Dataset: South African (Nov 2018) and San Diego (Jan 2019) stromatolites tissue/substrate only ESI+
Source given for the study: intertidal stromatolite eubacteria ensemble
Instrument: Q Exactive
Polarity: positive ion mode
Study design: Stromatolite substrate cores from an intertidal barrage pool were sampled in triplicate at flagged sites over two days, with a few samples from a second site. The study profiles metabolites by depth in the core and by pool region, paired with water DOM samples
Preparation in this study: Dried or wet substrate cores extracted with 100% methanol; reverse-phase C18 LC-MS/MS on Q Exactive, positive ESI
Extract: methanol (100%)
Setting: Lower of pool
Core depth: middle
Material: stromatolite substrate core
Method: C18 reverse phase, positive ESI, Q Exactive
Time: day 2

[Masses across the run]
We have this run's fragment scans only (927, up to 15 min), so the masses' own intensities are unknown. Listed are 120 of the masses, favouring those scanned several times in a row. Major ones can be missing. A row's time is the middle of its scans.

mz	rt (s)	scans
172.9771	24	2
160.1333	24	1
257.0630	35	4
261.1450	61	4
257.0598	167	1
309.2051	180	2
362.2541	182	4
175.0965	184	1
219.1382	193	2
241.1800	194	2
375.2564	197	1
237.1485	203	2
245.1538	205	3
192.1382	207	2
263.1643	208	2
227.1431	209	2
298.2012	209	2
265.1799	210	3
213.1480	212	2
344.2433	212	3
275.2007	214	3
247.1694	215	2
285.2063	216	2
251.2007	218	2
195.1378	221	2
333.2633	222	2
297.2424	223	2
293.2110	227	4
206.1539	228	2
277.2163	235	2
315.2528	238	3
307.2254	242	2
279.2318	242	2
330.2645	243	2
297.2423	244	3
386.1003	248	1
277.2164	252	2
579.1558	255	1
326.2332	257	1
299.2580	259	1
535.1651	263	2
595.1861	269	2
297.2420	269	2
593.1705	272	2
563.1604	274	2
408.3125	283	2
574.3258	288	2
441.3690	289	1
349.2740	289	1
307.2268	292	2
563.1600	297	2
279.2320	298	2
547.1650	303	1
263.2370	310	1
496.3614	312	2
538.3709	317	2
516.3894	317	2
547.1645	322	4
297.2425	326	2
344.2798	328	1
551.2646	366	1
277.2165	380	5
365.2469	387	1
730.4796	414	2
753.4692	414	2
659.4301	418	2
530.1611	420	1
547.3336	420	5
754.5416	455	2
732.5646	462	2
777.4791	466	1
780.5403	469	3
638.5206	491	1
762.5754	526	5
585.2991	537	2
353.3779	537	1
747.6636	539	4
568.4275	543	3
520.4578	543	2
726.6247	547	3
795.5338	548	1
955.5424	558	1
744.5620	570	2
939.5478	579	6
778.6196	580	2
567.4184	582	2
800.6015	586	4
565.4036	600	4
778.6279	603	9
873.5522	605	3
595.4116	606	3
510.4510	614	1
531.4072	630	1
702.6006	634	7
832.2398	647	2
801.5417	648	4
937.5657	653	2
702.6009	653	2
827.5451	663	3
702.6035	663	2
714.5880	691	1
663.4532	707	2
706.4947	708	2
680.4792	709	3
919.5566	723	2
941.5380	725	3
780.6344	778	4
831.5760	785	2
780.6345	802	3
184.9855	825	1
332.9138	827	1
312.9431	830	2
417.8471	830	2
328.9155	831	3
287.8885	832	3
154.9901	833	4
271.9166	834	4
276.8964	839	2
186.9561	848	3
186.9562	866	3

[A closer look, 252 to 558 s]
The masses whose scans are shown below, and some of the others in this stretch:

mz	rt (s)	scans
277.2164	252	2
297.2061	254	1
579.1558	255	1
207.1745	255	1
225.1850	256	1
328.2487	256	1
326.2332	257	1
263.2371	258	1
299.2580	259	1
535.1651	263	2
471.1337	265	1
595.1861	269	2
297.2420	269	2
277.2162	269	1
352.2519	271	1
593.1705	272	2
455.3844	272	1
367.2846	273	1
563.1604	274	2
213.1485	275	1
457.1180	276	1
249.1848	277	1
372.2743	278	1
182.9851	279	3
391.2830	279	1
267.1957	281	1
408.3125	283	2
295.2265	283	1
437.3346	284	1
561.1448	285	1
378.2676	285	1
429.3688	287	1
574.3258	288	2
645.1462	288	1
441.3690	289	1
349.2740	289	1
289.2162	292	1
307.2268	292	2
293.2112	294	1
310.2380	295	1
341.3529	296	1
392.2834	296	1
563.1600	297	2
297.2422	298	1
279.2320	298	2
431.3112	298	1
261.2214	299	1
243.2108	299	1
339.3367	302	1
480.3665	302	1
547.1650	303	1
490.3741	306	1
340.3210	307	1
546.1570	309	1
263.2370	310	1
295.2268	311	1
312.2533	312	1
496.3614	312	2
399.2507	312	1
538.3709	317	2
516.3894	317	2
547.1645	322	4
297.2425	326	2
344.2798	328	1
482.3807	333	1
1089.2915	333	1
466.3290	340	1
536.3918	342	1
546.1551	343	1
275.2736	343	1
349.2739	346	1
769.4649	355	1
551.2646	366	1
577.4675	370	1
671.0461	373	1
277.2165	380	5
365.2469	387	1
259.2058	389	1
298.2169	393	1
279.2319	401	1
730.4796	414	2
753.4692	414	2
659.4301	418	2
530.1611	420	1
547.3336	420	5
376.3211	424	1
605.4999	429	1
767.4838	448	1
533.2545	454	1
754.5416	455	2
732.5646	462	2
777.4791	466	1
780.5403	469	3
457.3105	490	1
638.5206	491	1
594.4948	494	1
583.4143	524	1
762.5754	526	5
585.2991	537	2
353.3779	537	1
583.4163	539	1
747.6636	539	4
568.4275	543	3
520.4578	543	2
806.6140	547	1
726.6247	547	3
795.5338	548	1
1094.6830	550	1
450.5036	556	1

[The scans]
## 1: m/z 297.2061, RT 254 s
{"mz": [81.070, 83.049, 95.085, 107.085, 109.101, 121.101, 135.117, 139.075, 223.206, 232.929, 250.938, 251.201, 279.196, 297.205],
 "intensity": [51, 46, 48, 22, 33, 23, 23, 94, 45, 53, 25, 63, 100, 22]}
Ion formula C17H29O4+; adduct and structure open. Estimated probability 0.97.
Peak formulas, by exact mass:
  m/z 297.205 C17H29O4+ precursor
  m/z 279.196 C17H27O3+ (loss of H2O)
  m/z 251.201 C16H27O2+ (loss of CH2O2)
  m/z 223.206 C15H27O+ (loss of C2H2O3)
  m/z 139.075 C8H11O2+ (loss of C9H18O2)
  m/z 135.117 C10H15+ (loss of C7H14O4)
  m/z 109.101 C8H13+ (loss of C9H16O4)
  m/z 107.085 C8H11+ (loss of C9H18O4)
  m/z 95.085 C7H11+
  m/z 83.049 C5H7O+
  m/z 81.070 C6H9+

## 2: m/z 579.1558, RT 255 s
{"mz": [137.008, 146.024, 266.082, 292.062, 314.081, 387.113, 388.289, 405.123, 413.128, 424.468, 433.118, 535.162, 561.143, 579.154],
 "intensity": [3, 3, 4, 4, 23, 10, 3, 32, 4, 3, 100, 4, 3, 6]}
Tentative composition C36H23N2O6+. Estimated probability 0.73.
Peak formulas, by exact mass:
  m/z 579.154 C36H23N2O6+ precursor
  m/z 433.118 C27H17N2O4+ (loss of C9H6O2)
  m/z 413.128 C28H17N2O2+ (loss of C8H6O4)
  m/z 405.123 C26H17N2O3+ (loss of C10H6O3)
  m/z 387.113 C26H15N2O2+ (loss of C10H8O4)
  m/z 314.081 C20H12NO3+
  m/z 266.082 C16H12NO3+

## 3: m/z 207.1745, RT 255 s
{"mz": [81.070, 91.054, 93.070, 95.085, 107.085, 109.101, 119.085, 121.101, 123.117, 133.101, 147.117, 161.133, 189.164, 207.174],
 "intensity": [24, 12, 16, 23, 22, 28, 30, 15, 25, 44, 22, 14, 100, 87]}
Ion formula C14H23O+; adduct and structure open. Estimated probability 1.00.
Peak formulas, by exact mass:
  m/z 207.174 C14H23O+ precursor
  m/z 189.164 C14H21+ (loss of H2O)
  m/z 161.133 C12H17+ (loss of C2H6O)
  m/z 147.117 C11H15+ (loss of C3H8O)
  m/z 133.101 C10H13+ (loss of C4H10O)
  m/z 123.117 C9H15+ (loss of C5H8O)
  m/z 119.085 C9H11+ (loss of C5H12O)
  m/z 109.101 C8H13+ (loss of C6H10O)
  m/z 107.085 C8H11+ (loss of C6H12O)
  m/z 95.085 C7H11+ (loss of C7H12O)
  m/z 93.070 C7H9+ (loss of C7H14O)
  m/z 91.054 C7H7+ (loss of C7H16O)
  m/z 81.070 C6H9+ (loss of C8H14O)

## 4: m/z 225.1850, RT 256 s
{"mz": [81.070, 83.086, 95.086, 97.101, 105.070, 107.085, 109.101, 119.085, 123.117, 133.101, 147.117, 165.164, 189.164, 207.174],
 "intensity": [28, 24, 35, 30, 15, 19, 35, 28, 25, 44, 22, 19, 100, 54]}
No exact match. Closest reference: 12-Hydroxy lauric acid, O=C(O)CCCCCCCCCCCO ([M+H-H2O]+ 199.1693), shifted by +26.0157 (+C2H2). Ion formula C14H25O2+. Likely change: C2H2 more (two carbons and a double bond). The scaffold is a hypothesis.
Peak formulas, by exact mass:
  m/z 207.174 C14H23O+ (loss of H2O)
  m/z 189.164 C14H21+ (loss of 2 H2O)
  m/z 165.164 C12H21+ (loss of C2H4O2)
  m/z 147.117 C11H15+
  m/z 123.117 C9H15+ (loss of C5H10O2)
  m/z 119.085 C9H11+
  m/z 109.101 C8H13+ (loss of C6H12O2)
  m/z 107.085 C8H11+ (loss of C6H14O2)
  m/z 105.070 C8H9+
  m/z 97.101 C7H13+ (loss of C7H12O2)
  m/z 95.086 C7H11+ (loss of C7H14O2)
  m/z 83.086 C6H11+ (loss of C8H14O2)
  m/z 81.070 C6H9+ (loss of C8H16O2)

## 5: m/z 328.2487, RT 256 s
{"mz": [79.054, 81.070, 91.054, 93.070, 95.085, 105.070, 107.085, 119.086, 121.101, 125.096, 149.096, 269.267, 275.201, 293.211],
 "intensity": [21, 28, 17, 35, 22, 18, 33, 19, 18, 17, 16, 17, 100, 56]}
Ion formula C18H34NO4+; adduct and structure open. Estimated probability 1.00.
Peak formulas, by exact mass:
  m/z 293.211 C18H29O3+ (loss of H2O + NH3)
  m/z 275.201 C18H27O2+ (loss of 2 H2O + NH3)
  m/z 149.096 C10H13O+
  m/z 125.096 C8H13O+
  m/z 119.086 C9H11+
  m/z 107.085 C8H11+
  m/z 105.070 C8H9+
  m/z 95.085 C7H11+
  m/z 93.070 C7H9+
  m/z 91.054 C7H7+
  m/z 81.070 C6H9+
  m/z 79.054 C6H7+

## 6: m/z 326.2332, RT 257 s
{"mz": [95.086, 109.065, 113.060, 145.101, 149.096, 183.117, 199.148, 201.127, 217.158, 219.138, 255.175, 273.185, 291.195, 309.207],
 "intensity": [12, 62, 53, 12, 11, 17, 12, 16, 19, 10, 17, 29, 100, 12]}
C18H32NO4+; most likely C18H28O4 as [M+NH4]+. No structure assigned. Estimated probability 0.98.
Possible structures for C18H28O4 [M+NH4]+ (probability):
  8-[2-oxo-5-[(E)-3-oxopent-1-enyl]cyclopentyl]octanoic acid, CCC(=O)C=CC1CCC(=O)C1CCCCCCCC(=O)O 0.18
  3-(3,6-dioxooctyl)cyclodecane-1,6-dione, CCC(=O)CCC(=O)CCC1CCC(=O)CCCCC(=O)C1 0.06
  none of these 0.76
Peak formulas, by exact mass:
  m/z 309.207 C18H29O4+ (loss of NH3)
  m/z 291.195 C18H27O3+ (loss of H2O + NH3)
  m/z 273.185 C18H25O2+ (loss of 2 H2O + NH3)
  m/z 255.175 C18H23O+
  m/z 217.158 C15H21O+
  m/z 199.148 C15H19+
  m/z 149.096 C10H13O+ (loss of C8H19NO3)
  m/z 145.101 C11H13+
  m/z 113.060 C6H9O2+
  m/z 109.065 C7H9O+
  m/z 95.086 C7H11+

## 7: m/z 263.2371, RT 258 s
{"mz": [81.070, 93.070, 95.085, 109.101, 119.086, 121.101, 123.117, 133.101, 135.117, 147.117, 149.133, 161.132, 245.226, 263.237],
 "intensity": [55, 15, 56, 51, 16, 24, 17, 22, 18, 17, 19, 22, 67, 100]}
Ion formula C18H31O+; adduct and structure open. Estimated probability 1.00. Likely class: Fatty Acyls.
Peak formulas, by exact mass:
  m/z 263.237 C18H31O+ precursor
  m/z 245.226 C18H29+ (loss of H2O)
  m/z 161.132 C12H17+ (loss of C6H14O)
  m/z 149.133 C11H17+ (loss of C7H14O)
  m/z 147.117 C11H15+ (loss of C7H16O)
  m/z 135.117 C10H15+ (loss of C8H16O)
  m/z 133.101 C10H13+ (loss of C8H18O)
  m/z 123.117 C9H15+ (loss of C9H16O)
  m/z 119.086 C9H11+ (loss of C9H20O)
  m/z 109.101 C8H13+ (loss of C10H18O)
  m/z 95.085 C7H11+ (loss of C11H20O)
  m/z 93.070 C7H9+ (loss of C11H22O)
  m/z 81.070 C6H9+ (loss of C12H22O)

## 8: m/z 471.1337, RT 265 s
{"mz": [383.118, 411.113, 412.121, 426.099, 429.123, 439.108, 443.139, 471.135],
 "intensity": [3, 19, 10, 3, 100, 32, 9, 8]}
Mass differences fit CH4O to 439.108, C2H2O to 429.123, C2H4O2 to 411.113. Candidate ion formulas, none certain: C17H27O15+, score 0.42; C21H29O8P2+, score 0.27; C30H19N2O4+, score 0.16. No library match.

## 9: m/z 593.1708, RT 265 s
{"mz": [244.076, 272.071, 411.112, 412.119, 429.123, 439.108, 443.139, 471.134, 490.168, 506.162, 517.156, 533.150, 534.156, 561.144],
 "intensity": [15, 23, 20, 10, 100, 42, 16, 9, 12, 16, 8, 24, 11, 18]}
Mass differences fit CH4O to 561.144, C2H4O2 to 533.150. Candidate ion formulas, none certain: C37H25N2O6+, score 0.10. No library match.

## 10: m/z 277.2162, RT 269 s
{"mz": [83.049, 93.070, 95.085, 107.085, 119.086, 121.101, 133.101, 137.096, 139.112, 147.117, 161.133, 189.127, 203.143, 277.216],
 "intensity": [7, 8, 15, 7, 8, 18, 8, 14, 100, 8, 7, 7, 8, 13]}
Ion formula C18H29O2+; adduct and structure open. Estimated probability 1.00.
Peak formulas, by exact mass:
  m/z 277.216 C18H29O2+ precursor
  m/z 203.143 C14H19O+ (loss of C4H10O)
  m/z 189.127 C13H17O+ (loss of C5H12O)
  m/z 161.133 C12H17+ (loss of C6H12O2)
  m/z 147.117 C11H15+ (loss of C7H14O2)
  m/z 139.112 C9H15O+ (loss of C9H14O)
  m/z 137.096 C9H13O+ (loss of C9H16O)
  m/z 133.101 C10H13+ (loss of C8H16O2)
  m/z 119.086 C9H11+ (loss of C9H18O2)
  m/z 107.085 C8H11+ (loss of C10H18O2)
  m/z 95.085 C7H11+ (loss of C11H18O2)
  m/z 93.070 C7H9+ (loss of C11H20O2)
  m/z 83.049 C5H7O+ (loss of C13H22O)

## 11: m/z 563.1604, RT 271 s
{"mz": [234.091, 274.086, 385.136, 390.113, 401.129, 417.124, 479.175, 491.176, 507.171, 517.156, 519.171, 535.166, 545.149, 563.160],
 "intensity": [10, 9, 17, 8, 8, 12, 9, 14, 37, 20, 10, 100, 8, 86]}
Tentative composition C36H23N2O5+. Estimated probability 0.62.
Peak formulas, by exact mass:
  m/z 563.160 C36H23N2O5+ precursor
  m/z 545.149 C36H21N2O4+ (loss of H2O)
  m/z 535.166 C35H23N2O4+ (loss of CO)
  m/z 519.171 C35H23N2O3+ (loss of CO2)
  m/z 517.156 C35H21N2O3+ (loss of CH2O2)
  m/z 507.171 C34H23N2O3+ (loss of C2O2)
  m/z 491.176 C34H23N2O2+ (loss of C2O3)
  m/z 479.175 C33H23N2O2+ (loss of C3O3)
  m/z 417.124 C27H17N2O3+ (loss of C9H6O2)
  m/z 401.129 C27H17N2O2+ (loss of C9H6O3)
  m/z 390.113 C26H16NO3+ (loss of C10H7NO2)
  m/z 274.086 C18H12NO2+
  m/z 234.091 C16H12NO+

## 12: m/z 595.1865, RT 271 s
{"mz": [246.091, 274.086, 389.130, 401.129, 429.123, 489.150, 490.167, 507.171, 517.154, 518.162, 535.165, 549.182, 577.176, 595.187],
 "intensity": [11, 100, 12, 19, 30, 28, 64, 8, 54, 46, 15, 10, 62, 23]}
C37H27N2O6+; most likely C37H26N2O6 as [M+H]+. No structure assigned. Estimated probability 0.88. Likely class: Indoles and derivatives.
Peak formulas, by exact mass:
  m/z 595.187 C37H27N2O6+ precursor
  m/z 577.176 C37H25N2O5+ (loss of H2O)
  m/z 549.182 C36H25N2O4+ (loss of CH2O2)
  m/z 535.165 C35H23N2O4+ (loss of C2H4O2)
  m/z 518.162 C35H22N2O3+•
  m/z 517.154 C35H21N2O3+ (loss of C2H6O3)
  m/z 507.171 C34H23N2O3+ (loss of C3H4O3)
  m/z 490.167 C34H22N2O2+•
  m/z 429.123 C28H17N2O3+ (loss of C9H10O3)
  m/z 401.129 C27H17N2O2+ (loss of C10H10O4)
  m/z 389.130 C26H17N2O2+
  m/z 274.086 C18H12NO2+
  m/z 246.091 C17H12NO+

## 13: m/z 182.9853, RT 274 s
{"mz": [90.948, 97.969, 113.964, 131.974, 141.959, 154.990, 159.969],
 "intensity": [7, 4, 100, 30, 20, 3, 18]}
Likely inorganic or metal-containing ion. Estimated probability 0.80.

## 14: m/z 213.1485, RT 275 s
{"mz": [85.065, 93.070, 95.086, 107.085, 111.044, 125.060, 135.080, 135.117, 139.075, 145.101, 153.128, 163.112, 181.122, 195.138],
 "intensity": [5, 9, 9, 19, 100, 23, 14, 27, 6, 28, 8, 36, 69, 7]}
Ion formula C12H21O3+; adduct and structure open. Estimated probability 1.00.
Peak formulas, by exact mass:
  m/z 195.138 C12H19O2+ (loss of H2O)
  m/z 181.122 C11H17O2+ (loss of CH4O)
  m/z 163.112 C11H15O+
  m/z 153.128 C10H17O+ (loss of C2H4O2)
  m/z 145.101 C11H13+
  m/z 139.075 C8H11O2+ (loss of C4H10O)
  m/z 135.117 C10H15+ (loss of C2H6O3)
  m/z 135.080 C9H11O+
  m/z 125.060 C7H9O2+ (loss of C5H12O)
  m/z 111.044 C6H7O2+ (loss of C6H14O)
  m/z 107.085 C8H11+ (loss of C4H10O3)
  m/z 95.086 C7H11+ (loss of C5H10O3)
  m/z 93.070 C7H9+ (loss of C5H12O3)
  m/z 85.065 C5H9O+ (loss of C7H12O2)

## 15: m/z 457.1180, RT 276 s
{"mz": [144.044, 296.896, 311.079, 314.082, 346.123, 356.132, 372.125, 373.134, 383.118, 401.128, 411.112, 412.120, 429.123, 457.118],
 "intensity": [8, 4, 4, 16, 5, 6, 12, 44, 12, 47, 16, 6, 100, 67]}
C29H17N2O4+; most likely C29H16N2O4 as [M+H]+. No structure assigned. Estimated probability 0.81.
Peak formulas, by exact mass:
  m/z 457.118 C29H17N2O4+ precursor
  m/z 429.123 C28H17N2O3+ (loss of CO)
  m/z 411.112 C28H15N2O2+ (loss of CH2O2)
  m/z 401.128 C27H17N2O2+ (loss of C2O2)
  m/z 383.118 C27H15N2O+ (loss of C2H2O3)
  m/z 373.134 C26H17N2O+ (loss of C3O3)
  m/z 372.125 C26H16N2O+•
  m/z 314.082 C20H12NO3+ (loss of C9H5NO)
  m/z 144.044 C9H6NO+

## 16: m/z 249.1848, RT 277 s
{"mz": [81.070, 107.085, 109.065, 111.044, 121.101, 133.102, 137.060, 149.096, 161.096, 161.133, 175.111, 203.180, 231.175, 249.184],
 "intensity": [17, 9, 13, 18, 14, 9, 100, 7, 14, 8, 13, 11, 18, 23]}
Ion formula C16H25O2+; adduct and structure open. Estimated probability 1.00.
Peak formulas, by exact mass:
  m/z 249.184 C16H25O2+ precursor
  m/z 231.175 C16H23O+ (loss of H2O)
  m/z 203.180 C15H23+ (loss of CH2O2)
  m/z 175.111 C12H15O+ (loss of C4H10O)
  m/z 161.133 C12H17+ (loss of C4H8O2)
  m/z 161.096 C11H13O+ (loss of C5H12O)
  m/z 149.096 C10H13O+ (loss of C6H12O)
  m/z 137.060 C8H9O2+ (loss of C8H16)
  m/z 133.102 C10H13+ (loss of C6H12O2)
  m/z 111.044 C6H7O2+ (loss of C10H18)
  m/z 109.065 C7H9O+ (loss of C9H16O)
  m/z 107.085 C8H11+ (loss of C8H14O2)
  m/z 81.070 C6H9+ (loss of C10H16O2)

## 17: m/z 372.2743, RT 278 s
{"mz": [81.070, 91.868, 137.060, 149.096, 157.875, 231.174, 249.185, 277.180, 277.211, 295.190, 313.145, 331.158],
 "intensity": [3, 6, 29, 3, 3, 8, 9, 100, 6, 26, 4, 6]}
Tentative composition C20H38NO5+. Estimated probability 0.62.
Peak formulas, by exact mass:
  m/z 295.190 C17H27O4+
  m/z 277.180 C17H25O3+
  m/z 137.060 C8H9O2+

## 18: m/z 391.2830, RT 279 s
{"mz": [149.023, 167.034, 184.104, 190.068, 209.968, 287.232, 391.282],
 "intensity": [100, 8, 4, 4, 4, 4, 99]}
Tentative composition C22H40NaO4+. Another ion of the same compound would help confirm this.

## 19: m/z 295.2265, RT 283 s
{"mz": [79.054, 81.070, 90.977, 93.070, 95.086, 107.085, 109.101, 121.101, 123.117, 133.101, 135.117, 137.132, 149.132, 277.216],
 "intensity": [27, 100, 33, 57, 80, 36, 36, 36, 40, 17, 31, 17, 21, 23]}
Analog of FA 18:4; mass difference +18.0106, +H2O. Ion formula C18H31O3+. The scaffold is a hypothesis.
Peak formulas, by exact mass:
  m/z 277.216 C18H29O2+ (loss of H2O)
  m/z 149.132 C11H17+ (loss of C7H14O3)
  m/z 135.117 C10H15+ (loss of C8H16O3)
  m/z 133.101 C10H13+ (loss of C8H18O3)
  m/z 123.117 C9H15+ (loss of C9H16O3)
  m/z 109.101 C8H13+ (loss of C10H18O3)
  m/z 107.085 C8H11+ (loss of C10H20O3)
  m/z 95.086 C7H11+
  m/z 93.070 C7H9+
  m/z 81.070 C6H9+
  m/z 79.054 C6H7+

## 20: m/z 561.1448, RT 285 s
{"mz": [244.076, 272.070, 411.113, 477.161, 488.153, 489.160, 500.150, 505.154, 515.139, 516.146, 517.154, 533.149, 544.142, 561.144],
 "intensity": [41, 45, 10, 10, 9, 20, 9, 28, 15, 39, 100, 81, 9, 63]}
Mass differences fit CO to 533.149, CO2 to 517.154, CH2O2 to 515.139. Candidate ion formulas, none certain: C17H30N4O15P+, score 0.12. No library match.

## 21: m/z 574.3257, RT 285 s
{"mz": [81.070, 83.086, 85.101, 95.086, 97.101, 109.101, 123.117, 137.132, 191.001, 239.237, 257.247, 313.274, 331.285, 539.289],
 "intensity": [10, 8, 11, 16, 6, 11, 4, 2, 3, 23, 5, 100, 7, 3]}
A weak lead: SQMG 16:0, C25H48O11S, [M+NH4]+. Estimated probability 0.59.
Peak formulas, by exact mass:
  m/z 331.285 C19H39O4+
  m/z 313.274 C19H37O3+
  m/z 257.247 C16H33O2+
  m/z 239.237 C16H31O+
  m/z 109.101 C8H13+
  m/z 97.101 C7H13+
  m/z 95.086 C7H11+
  m/z 85.101 C6H13+
  m/z 83.086 C6H11+
  m/z 81.070 C6H9+

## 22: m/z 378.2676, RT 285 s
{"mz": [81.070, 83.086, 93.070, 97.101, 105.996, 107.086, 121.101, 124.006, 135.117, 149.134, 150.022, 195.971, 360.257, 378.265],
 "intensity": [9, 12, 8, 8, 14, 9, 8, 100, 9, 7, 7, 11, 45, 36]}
Tentative composition C19H40NO4S+. Estimated probability 0.57.
Peak formulas, by exact mass:
  m/z 378.265 C19H40NO4S+ precursor
  m/z 360.257 C19H38NO3S+ (loss of H2O)
  m/z 150.022 C4H8NO3S+
  m/z 135.117 C10H15+
  m/z 124.006 C2H6NO3S+
  m/z 107.086 C8H11+
  m/z 105.996 C2H4NO2S+
  m/z 97.101 C7H13+
  m/z 93.070 C7H9+
  m/z 83.086 C6H11+
  m/z 81.070 C6H9+

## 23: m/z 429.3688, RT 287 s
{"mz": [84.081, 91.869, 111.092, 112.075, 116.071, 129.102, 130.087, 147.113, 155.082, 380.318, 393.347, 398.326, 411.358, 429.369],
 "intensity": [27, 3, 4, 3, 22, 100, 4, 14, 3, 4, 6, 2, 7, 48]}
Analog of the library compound (CCCCCCCCCCCCCCC(=O)NC(CCCCN)C(=O)O); mass difference +58.0419, +C3H6O. Likely C24H48N2O4, observed as [M+H]+. Treat the relationship as a lead only.
Peak formulas, by exact mass:
  m/z 429.369 C24H49N2O4+ precursor
  m/z 411.358 C24H47N2O3+ (loss of H2O)
  m/z 393.347 C24H45N2O2+ (loss of 2 H2O)
  m/z 147.113 C6H15N2O2+
  m/z 130.087 C6H12NO2+
  m/z 129.102 C6H13N2O+
  m/z 112.075 C6H10NO+
  m/z 84.081 C5H10N+

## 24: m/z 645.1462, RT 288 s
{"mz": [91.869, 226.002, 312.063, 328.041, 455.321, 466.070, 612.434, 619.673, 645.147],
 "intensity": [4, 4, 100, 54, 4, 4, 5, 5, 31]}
Candidate ion formulas, none certain: C31H25N4O12+, score 0.08. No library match.

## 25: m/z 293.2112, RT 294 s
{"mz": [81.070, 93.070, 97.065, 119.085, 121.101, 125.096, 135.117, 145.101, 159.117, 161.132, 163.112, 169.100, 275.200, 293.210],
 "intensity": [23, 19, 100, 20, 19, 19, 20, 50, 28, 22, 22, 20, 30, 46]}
Ion formula C18H29O3+; adduct and structure open. Estimated probability 1.00.
Peak formulas, by exact mass:
  m/z 293.210 C18H29O3+ precursor
  m/z 275.200 C18H27O2+ (loss of H2O)
  m/z 163.112 C11H15O+ (loss of C7H14O2)
  m/z 161.132 C12H17+ (loss of C6H12O3)
  m/z 159.117 C12H15+ (loss of C6H14O3)
  m/z 145.101 C11H13+ (loss of C7H16O3)
  m/z 135.117 C10H15+ (loss of C8H14O3)
  m/z 125.096 C8H13O+ (loss of C10H16O2)
  m/z 119.085 C9H11+ (loss of C9H18O3)
  m/z 97.065 C6H9O+ (loss of C12H20O2)
  m/z 93.070 C7H9+
  m/z 81.070 C6H9+

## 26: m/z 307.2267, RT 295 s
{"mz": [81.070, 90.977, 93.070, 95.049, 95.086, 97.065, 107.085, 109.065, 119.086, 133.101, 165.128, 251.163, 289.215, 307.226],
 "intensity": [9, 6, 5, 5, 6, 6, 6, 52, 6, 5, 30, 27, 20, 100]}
Tentative composition C19H31O3+. Estimated probability 0.59.
Peak formulas, by exact mass:
  m/z 307.226 C19H31O3+ precursor
  m/z 289.215 C19H29O2+ (loss of H2O)
  m/z 251.163 C15H23O3+ (loss of C4H8)
  m/z 165.128 C11H17O+ (loss of C8H14O2)
  m/z 133.101 C10H13+ (loss of C9H18O3)
  m/z 119.086 C9H11+ (loss of C10H20O3)
  m/z 109.065 C7H9O+ (loss of C12H22O2)
  m/z 107.085 C8H11+
  m/z 97.065 C6H9O+
  m/z 95.086 C7H11+
  m/z 95.049 C6H7O+
  m/z 93.070 C7H9+
  m/z 81.070 C6H9+

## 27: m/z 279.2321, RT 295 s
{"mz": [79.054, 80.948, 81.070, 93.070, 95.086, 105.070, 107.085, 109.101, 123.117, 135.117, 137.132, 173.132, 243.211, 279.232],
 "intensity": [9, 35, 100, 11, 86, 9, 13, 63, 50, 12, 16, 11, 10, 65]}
C18H30O2, [M+H]+: FA 18:3 or an isomer (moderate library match). The chain is known only by its carbons and double bonds.
Peak formulas, by exact mass:
  m/z 279.232 C18H31O2+ precursor
  m/z 243.211 C18H27+ (loss of 2 H2O)
  m/z 137.132 C10H17+ (loss of C8H14O2)
  m/z 135.117 C10H15+ (loss of C8H16O2)
  m/z 123.117 C9H15+ (loss of C9H16O2)
  m/z 109.101 C8H13+ (loss of C10H18O2)
  m/z 107.085 C8H11+ (loss of C10H20O2)
  m/z 105.070 C8H9+ (loss of C10H22O2)
  m/z 95.086 C7H11+ (loss of C11H20O2)
  m/z 93.070 C7H9+ (loss of C11H22O2)
  m/z 81.070 C6H9+ (loss of C12H22O2)
  m/z 79.054 C6H7+

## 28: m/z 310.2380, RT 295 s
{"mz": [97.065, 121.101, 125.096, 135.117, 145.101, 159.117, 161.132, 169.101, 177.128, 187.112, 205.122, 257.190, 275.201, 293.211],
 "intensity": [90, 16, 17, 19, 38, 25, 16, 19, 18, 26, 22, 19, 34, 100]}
Ion formula C18H32NO3+; adduct and structure open. Estimated probability 0.93.
Peak formulas, by exact mass:
  m/z 293.211 C18H29O3+ (loss of NH3)
  m/z 275.201 C18H27O2+ (loss of H2O + NH3)
  m/z 257.190 C18H25O+ (loss of 2 H2O + NH3)
  m/z 177.128 C12H17O+ (loss of C6H15NO2)
  m/z 169.101 C13H13+
  m/z 161.132 C12H17+ (loss of C6H15NO3)
  m/z 159.117 C12H15+
  m/z 145.101 C11H13+
  m/z 135.117 C10H15+ (loss of C8H17NO3)
  m/z 125.096 C8H13O+ (loss of C10H19NO2)
  m/z 97.065 C6H9O+

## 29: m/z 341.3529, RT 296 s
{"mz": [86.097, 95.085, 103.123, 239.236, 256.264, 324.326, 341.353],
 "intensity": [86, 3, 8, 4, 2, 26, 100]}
C21H45N2O+; most likely C21H44N2O as [M+H]+. No structure assigned. Estimated probability 0.99.
Possible structures for C21H44N2O [M+H]+ (probability):
  N-(5-aminopentyl)hexadecanamide, CCCCCCCCCCCCCCCC(=O)NCCCCCN (in silico) 0.11
  none of these 0.89
Peak formulas, by exact mass:
  m/z 341.353 C21H45N2O+ precursor
  m/z 324.326 C21H42NO+ (loss of NH3)
  m/z 103.123 C5H15N2+
  m/z 86.097 C5H12N+

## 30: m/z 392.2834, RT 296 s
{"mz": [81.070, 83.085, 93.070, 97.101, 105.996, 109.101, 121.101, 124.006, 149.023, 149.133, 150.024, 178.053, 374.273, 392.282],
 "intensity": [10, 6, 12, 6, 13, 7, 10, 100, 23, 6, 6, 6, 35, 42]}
Ion C20H42NO4S+; neutral C20H41NO4S, RDBE 1; structure open.
Peak formulas, by exact mass:
  m/z 392.282 C20H42NO4S+ precursor
  m/z 374.273 C20H40NO3S+ (loss of H2O)
  m/z 178.053 C6H12NO3S+
  m/z 149.133 C11H17+
  m/z 124.006 C2H6NO3S+
  m/z 109.101 C8H13+
  m/z 105.996 C2H4NO2S+
  m/z 97.101 C7H13+
  m/z 93.070 C7H9+
  m/z 83.085 C6H11+
  m/z 81.070 C6H9+

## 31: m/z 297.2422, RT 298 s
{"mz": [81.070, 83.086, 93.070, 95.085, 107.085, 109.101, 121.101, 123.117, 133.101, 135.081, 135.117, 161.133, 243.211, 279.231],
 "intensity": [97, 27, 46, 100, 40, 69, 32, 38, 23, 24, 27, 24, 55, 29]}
Ion formula C18H33O3+; adduct and structure open. Estimated probability 1.00.
Peak formulas, by exact mass:
  m/z 279.231 C18H31O2+ (loss of H2O)
  m/z 243.211 C18H27+ (loss of 3 H2O)
  m/z 161.133 C12H17+
  m/z 135.117 C10H15+ (loss of C8H18O3)
  m/z 135.081 C9H11O+
  m/z 133.101 C10H13+
  m/z 123.117 C9H15+ (loss of C9H18O3)
  m/z 109.101 C8H13+ (loss of C10H20O3)
  m/z 107.085 C8H11+ (loss of C10H22O3)
  m/z 95.085 C7H11+
  m/z 93.070 C7H9+
  m/z 83.086 C6H11+
  m/z 81.070 C6H9+

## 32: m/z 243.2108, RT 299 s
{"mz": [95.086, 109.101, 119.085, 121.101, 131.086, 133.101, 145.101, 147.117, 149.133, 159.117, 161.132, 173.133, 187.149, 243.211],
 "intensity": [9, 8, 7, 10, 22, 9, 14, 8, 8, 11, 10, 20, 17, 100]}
Comes out with scan 27, and together they fit one molecule, C18H30O2, as [M+H]+ there and [M+H-2H2O]+ here. That would make the ion C18H27+.
Peak formulas, by exact mass:
  m/z 243.211 C18H27+ precursor
  m/z 187.149 C14H19+ (loss of C4H8)
  m/z 173.133 C13H17+ (loss of C5H10)
  m/z 161.132 C12H17+ (loss of C6H10)
  m/z 159.117 C12H15+ (loss of C6H12)
  m/z 149.133 C11H17+ (loss of C7H10)
  m/z 147.117 C11H15+ (loss of C7H12)
  m/z 145.101 C11H13+ (loss of C7H14)
  m/z 133.101 C10H13+ (loss of C8H14)
  m/z 131.086 C10H11+ (loss of C8H16)
  m/z 119.085 C9H11+ (loss of C9H16)
  m/z 109.101 C8H13+ (loss of C10H14)
  m/z 95.086 C7H11+ (loss of C11H16)

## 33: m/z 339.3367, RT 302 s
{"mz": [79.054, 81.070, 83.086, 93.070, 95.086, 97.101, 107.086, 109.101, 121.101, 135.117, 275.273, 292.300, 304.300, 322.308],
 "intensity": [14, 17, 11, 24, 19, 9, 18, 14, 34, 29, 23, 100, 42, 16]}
C21H43N2O+; most likely C21H42N2O as [M+H]+. No structure assigned. Estimated probability 0.94.
Peak formulas, by exact mass:
  m/z 304.300 C21H38N+ (loss of H2O + NH3)
  m/z 292.300 C20H38N+ (loss of CH5NO)
  m/z 275.273 C20H35+
  m/z 135.117 C10H15+
  m/z 109.101 C8H13+
  m/z 107.086 C8H11+
  m/z 97.101 C7H13+
  m/z 95.086 C7H11+
  m/z 93.070 C7H9+
  m/z 83.086 C6H11+
  m/z 81.070 C6H9+
  m/z 79.054 C6H7+

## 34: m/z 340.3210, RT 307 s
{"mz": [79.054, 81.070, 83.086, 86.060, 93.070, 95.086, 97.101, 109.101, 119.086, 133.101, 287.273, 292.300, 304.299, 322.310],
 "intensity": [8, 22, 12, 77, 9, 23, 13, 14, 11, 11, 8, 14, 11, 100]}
C21H42NO2+; most likely C21H41NO2 as [M+H]+. No structure assigned. Estimated probability 0.90.
Peak formulas, by exact mass:
  m/z 322.310 C21H40NO+ (loss of H2O)
  m/z 292.300 C20H38N+ (loss of CH4O2)
  m/z 287.273 C21H35+ (loss of 2 H2O + NH3)
  m/z 133.101 C10H13+
  m/z 119.086 C9H11+
  m/z 109.101 C8H13+
  m/z 97.101 C7H13+
  m/z 95.086 C7H11+
  m/z 93.070 C7H9+
  m/z 86.060 C4H8NO+
  m/z 83.086 C6H11+
  m/z 81.070 C6H9+
  m/z 79.054 C6H7+

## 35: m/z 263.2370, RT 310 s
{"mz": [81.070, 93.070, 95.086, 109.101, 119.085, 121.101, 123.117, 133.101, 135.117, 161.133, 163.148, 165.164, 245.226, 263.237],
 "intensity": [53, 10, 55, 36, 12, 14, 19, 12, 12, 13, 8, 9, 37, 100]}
Ion formula C18H31O+; adduct and structure open. Estimated probability 1.00.
Peak formulas, by exact mass:
  m/z 263.237 C18H31O+ precursor
  m/z 245.226 C18H29+ (loss of H2O)
  m/z 165.164 C12H21+ (loss of C6H10O)
  m/z 163.148 C12H19+ (loss of C6H12O)
  m/z 161.133 C12H17+ (loss of C6H14O)
  m/z 135.117 C10H15+ (loss of C8H16O)
  m/z 133.101 C10H13+ (loss of C8H18O)
  m/z 123.117 C9H15+ (loss of C9H16O)
  m/z 119.085 C9H11+ (loss of C9H20O)
  m/z 109.101 C8H13+ (loss of C10H18O)
  m/z 95.086 C7H11+ (loss of C11H20O)
  m/z 93.070 C7H9+ (loss of C11H22O)
  m/z 81.070 C6H9+ (loss of C12H22O)

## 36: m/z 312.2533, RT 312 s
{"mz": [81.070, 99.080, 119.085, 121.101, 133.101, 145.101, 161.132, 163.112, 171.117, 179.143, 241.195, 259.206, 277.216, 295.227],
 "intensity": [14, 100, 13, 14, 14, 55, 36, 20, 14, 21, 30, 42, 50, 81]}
Ion formula C18H34NO3+; adduct and structure open. Estimated probability 1.00.
Peak formulas, by exact mass:
  m/z 295.227 C18H31O3+ (loss of NH3)
  m/z 277.216 C18H29O2+ (loss of H2O + NH3)
  m/z 259.206 C18H27O+ (loss of 2 H2O + NH3)
  m/z 241.195 C18H25+
  m/z 179.143 C12H19O+ (loss of C6H15NO2)
  m/z 171.117 C13H15+
  m/z 163.112 C11H15O+
  m/z 161.132 C12H17+
  m/z 145.101 C11H13+
  m/z 133.101 C10H13+
  m/z 119.085 C9H11+
  m/z 99.080 C6H11O+
  m/z 81.070 C6H9+

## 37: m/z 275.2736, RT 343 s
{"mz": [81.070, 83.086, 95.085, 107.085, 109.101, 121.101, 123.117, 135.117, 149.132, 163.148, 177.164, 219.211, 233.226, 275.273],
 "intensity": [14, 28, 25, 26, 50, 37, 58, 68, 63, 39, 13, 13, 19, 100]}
Ion formula C20H35+; adduct and structure open. Estimated probability 1.00.
Peak formulas, by exact mass:
  m/z 275.273 C20H35+ precursor
  m/z 233.226 C17H29+ (loss of C3H6)
  m/z 219.211 C16H27+ (loss of C4H8)
  m/z 177.164 C13H21+ (loss of C7H14)
  m/z 163.148 C12H19+ (loss of C8H16)
  m/z 149.132 C11H17+ (loss of C9H18)
  m/z 135.117 C10H15+ (loss of C10H20)
  m/z 123.117 C9H15+ (loss of C11H20)
  m/z 109.101 C8H13+ (loss of C12H22)
  m/z 107.085 C8H11+ (loss of C12H24)
  m/z 95.085 C7H11+ (loss of C13H24)
  m/z 83.086 C6H11+ (loss of C14H24)
  m/z 81.070 C6H9+ (loss of C14H26)

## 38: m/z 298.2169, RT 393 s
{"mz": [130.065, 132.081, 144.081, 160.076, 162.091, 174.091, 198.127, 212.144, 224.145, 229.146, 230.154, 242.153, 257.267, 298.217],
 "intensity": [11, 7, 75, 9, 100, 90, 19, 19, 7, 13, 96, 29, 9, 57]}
C20H28NO+; most likely C20H27NO as [M+H]+. No structure assigned. Estimated probability 0.86.
Peak formulas, by exact mass:
  m/z 298.217 C20H28NO+ precursor
  m/z 242.153 C16H20NO+ (loss of C4H8)
  m/z 230.154 C15H20NO+ (loss of C5H8)
  m/z 229.146 C15H19NO+•
  m/z 212.144 C15H18N+ (loss of C5H10O)
  m/z 198.127 C14H16N+ (loss of C6H12O)
  m/z 174.091 C11H12NO+ (loss of C9H16)
  m/z 162.091 C10H12NO+ (loss of C10H16)
  m/z 160.076 C10H10NO+ (loss of C10H18)
  m/z 144.081 C10H10N+ (loss of C10H18O)
  m/z 132.081 C9H10N+ (loss of C11H18O)
  m/z 130.065 C9H8N+ (loss of C11H20O)

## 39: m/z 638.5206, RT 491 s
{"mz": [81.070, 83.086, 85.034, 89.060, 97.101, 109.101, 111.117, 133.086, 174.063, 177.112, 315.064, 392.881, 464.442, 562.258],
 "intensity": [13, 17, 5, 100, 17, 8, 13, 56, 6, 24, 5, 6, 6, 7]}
C34H72NO9+; most likely C34H68O9 as [M+NH4]+. No structure assigned. Estimated probability 0.92. Likely class: Organooxygen compounds.
Possible structures for C34H68O9 [M+NH4]+ (probability):
  CCCCCCCCC=CCCCCCCCCOCCOCCOCCOCCOCCOCCOCCOCCO 0.53
  CCCCCCCCC=CCCCCCCCCC(O)COCCOCCOCCOCCOCCOCCOCCO 0.06
  none of these 0.41
Peak formulas, by exact mass:
  m/z 111.117 C8H15+
  m/z 109.101 C8H13+
  m/z 97.101 C7H13+
  m/z 83.086 C6H11+
  m/z 81.070 C6H9+

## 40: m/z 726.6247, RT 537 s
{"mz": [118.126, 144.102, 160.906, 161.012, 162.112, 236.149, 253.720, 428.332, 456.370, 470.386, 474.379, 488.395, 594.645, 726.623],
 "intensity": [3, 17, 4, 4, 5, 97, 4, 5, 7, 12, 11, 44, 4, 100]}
DGTS 33:0, C43H83NO7, [M+H]+; DGTS or DGTA betaine lipid by its class-specific fragments. Only the total of carbons and double bonds is known.
Peak formulas, by exact mass:
  m/z 726.623 C43H84NO7+ precursor
  m/z 488.395 C27H54NO6+
  m/z 474.379 C26H52NO6+
  m/z 470.386 C27H52NO5+
  m/z 456.370 C26H50NO5+
  m/z 236.149 C10H22NO5+
  m/z 162.112 C7H16NO3+
  m/z 144.102 C7H14NO2+

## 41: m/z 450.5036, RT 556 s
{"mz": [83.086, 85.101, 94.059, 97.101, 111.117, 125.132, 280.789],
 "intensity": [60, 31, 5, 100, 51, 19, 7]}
Tentative composition C31H64N+. Estimated probability 0.86.
Peak formulas, by exact mass:
  m/z 125.132 C9H17+
  m/z 111.117 C8H15+
  m/z 97.101 C7H13+
  m/z 85.101 C6H13+
  m/z 83.086 C6H11+

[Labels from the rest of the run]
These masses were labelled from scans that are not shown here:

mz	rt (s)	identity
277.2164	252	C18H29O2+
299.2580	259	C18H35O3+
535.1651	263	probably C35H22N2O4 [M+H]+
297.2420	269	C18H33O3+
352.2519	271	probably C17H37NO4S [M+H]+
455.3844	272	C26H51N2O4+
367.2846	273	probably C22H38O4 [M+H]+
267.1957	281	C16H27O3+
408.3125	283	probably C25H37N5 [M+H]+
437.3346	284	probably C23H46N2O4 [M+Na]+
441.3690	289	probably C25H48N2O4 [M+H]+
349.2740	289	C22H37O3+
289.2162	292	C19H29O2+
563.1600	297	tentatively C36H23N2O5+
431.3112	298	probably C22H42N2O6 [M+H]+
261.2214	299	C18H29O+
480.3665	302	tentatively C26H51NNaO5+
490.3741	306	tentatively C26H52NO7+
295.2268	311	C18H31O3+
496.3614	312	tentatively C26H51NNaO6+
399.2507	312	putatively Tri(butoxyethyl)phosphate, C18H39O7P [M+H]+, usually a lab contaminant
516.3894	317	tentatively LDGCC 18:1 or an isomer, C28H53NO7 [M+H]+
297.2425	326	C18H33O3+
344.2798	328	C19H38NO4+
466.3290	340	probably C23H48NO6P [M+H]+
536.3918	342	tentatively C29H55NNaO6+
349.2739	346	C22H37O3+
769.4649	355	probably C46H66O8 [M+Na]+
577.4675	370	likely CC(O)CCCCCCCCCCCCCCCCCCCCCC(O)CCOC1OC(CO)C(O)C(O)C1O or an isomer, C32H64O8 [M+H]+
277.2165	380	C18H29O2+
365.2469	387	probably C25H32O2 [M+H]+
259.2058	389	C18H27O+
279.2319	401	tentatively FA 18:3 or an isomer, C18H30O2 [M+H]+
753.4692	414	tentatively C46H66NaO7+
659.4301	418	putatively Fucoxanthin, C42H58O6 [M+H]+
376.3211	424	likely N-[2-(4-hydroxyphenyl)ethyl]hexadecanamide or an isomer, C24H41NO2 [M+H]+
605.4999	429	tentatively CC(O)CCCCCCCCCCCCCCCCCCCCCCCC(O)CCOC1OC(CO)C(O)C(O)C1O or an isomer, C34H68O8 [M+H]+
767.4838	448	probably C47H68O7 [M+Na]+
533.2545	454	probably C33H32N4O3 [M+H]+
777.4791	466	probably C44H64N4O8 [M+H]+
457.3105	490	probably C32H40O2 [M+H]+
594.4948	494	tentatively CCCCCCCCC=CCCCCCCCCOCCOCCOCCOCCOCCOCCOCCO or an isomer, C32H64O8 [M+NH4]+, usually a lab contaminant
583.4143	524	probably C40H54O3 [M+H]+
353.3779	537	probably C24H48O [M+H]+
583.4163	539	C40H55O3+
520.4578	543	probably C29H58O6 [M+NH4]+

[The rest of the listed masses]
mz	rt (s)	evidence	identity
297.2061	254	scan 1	C17H29O4+
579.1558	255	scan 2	tentatively C36H23N2O6+
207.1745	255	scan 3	C14H23O+
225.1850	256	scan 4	C14H25O2+
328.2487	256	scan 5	C18H34NO4+
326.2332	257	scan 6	probably C18H28O4 [M+NH4]+
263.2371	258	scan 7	C18H31O+
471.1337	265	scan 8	unlabelled
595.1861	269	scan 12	probably C37H26N2O6 [M+H]+
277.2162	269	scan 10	C18H29O2+
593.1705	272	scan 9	unlabelled
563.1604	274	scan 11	tentatively C36H23N2O5+
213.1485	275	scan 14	C12H21O3+
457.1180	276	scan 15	probably C29H16N2O4 [M+H]+
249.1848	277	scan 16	C16H25O2+
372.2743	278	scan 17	tentatively C20H38NO5+
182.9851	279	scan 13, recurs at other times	probably an inorganic or metal-containing ion (perhaps background, or a peak's tail)
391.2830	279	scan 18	tentatively C22H40NaO4+
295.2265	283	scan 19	C18H31O3+
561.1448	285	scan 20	unlabelled
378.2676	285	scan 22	tentatively C19H40NO4S+
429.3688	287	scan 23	probably C24H48N2O4 [M+H]+
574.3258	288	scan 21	tentatively SQMG 16:0, C25H48O11S [M+NH4]+
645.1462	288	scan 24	unlabelled
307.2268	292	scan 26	tentatively C19H31O3+
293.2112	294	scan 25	C18H29O3+
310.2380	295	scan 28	C18H32NO3+
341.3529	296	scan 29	probably C21H44N2O [M+H]+
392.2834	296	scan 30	C20H42NO4S+
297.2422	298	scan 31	C18H33O3+
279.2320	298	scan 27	tentatively FA 18:3 or an isomer, C18H30O2 [M+H]+
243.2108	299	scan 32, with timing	probably [M+H-2H2O]+ of the molecule that gives 279.2320 (tentatively FA 18:3 or an isomer)
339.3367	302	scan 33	probably C21H42N2O [M+H]+
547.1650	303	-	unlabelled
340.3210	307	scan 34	probably C21H41NO2 [M+H]+
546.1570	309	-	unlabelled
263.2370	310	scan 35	C18H31O+
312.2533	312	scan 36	C18H34NO3+
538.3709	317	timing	probably [M+Na]+ of the molecule that gives 516.3894 (tentatively LDGCC 18:1 or an isomer)
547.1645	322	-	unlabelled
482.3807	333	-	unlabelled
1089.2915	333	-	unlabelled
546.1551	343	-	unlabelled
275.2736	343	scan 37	C20H35+
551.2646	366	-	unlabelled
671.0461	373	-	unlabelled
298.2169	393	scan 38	probably C20H27NO [M+H]+
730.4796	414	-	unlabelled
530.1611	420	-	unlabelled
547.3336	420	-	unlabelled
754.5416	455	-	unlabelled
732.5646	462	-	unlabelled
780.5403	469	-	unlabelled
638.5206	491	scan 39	probably C34H68O9 [M+NH4]+, in a PEG-type series, so probably a contaminant
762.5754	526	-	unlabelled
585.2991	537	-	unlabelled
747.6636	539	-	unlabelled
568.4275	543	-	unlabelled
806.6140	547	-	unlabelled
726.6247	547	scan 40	DGTS 33:0, C43H83NO7 [M+H]+
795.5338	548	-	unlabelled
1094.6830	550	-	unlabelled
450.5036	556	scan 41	tentatively C31H64N+

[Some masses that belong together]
- At 298 s, 2 masses probably come from one molecule, tentatively FA 18:3 or an isomer (C18H30O2): 279.2320 [M+H]+ and 243.2108 [M+H-2H2O]+.
- At 317 s, 2 masses probably come from one molecule, tentatively LDGCC 18:1 or an isomer (C28H53NO7): 516.3894 [M+H]+ and 538.3709 [M+Na]+.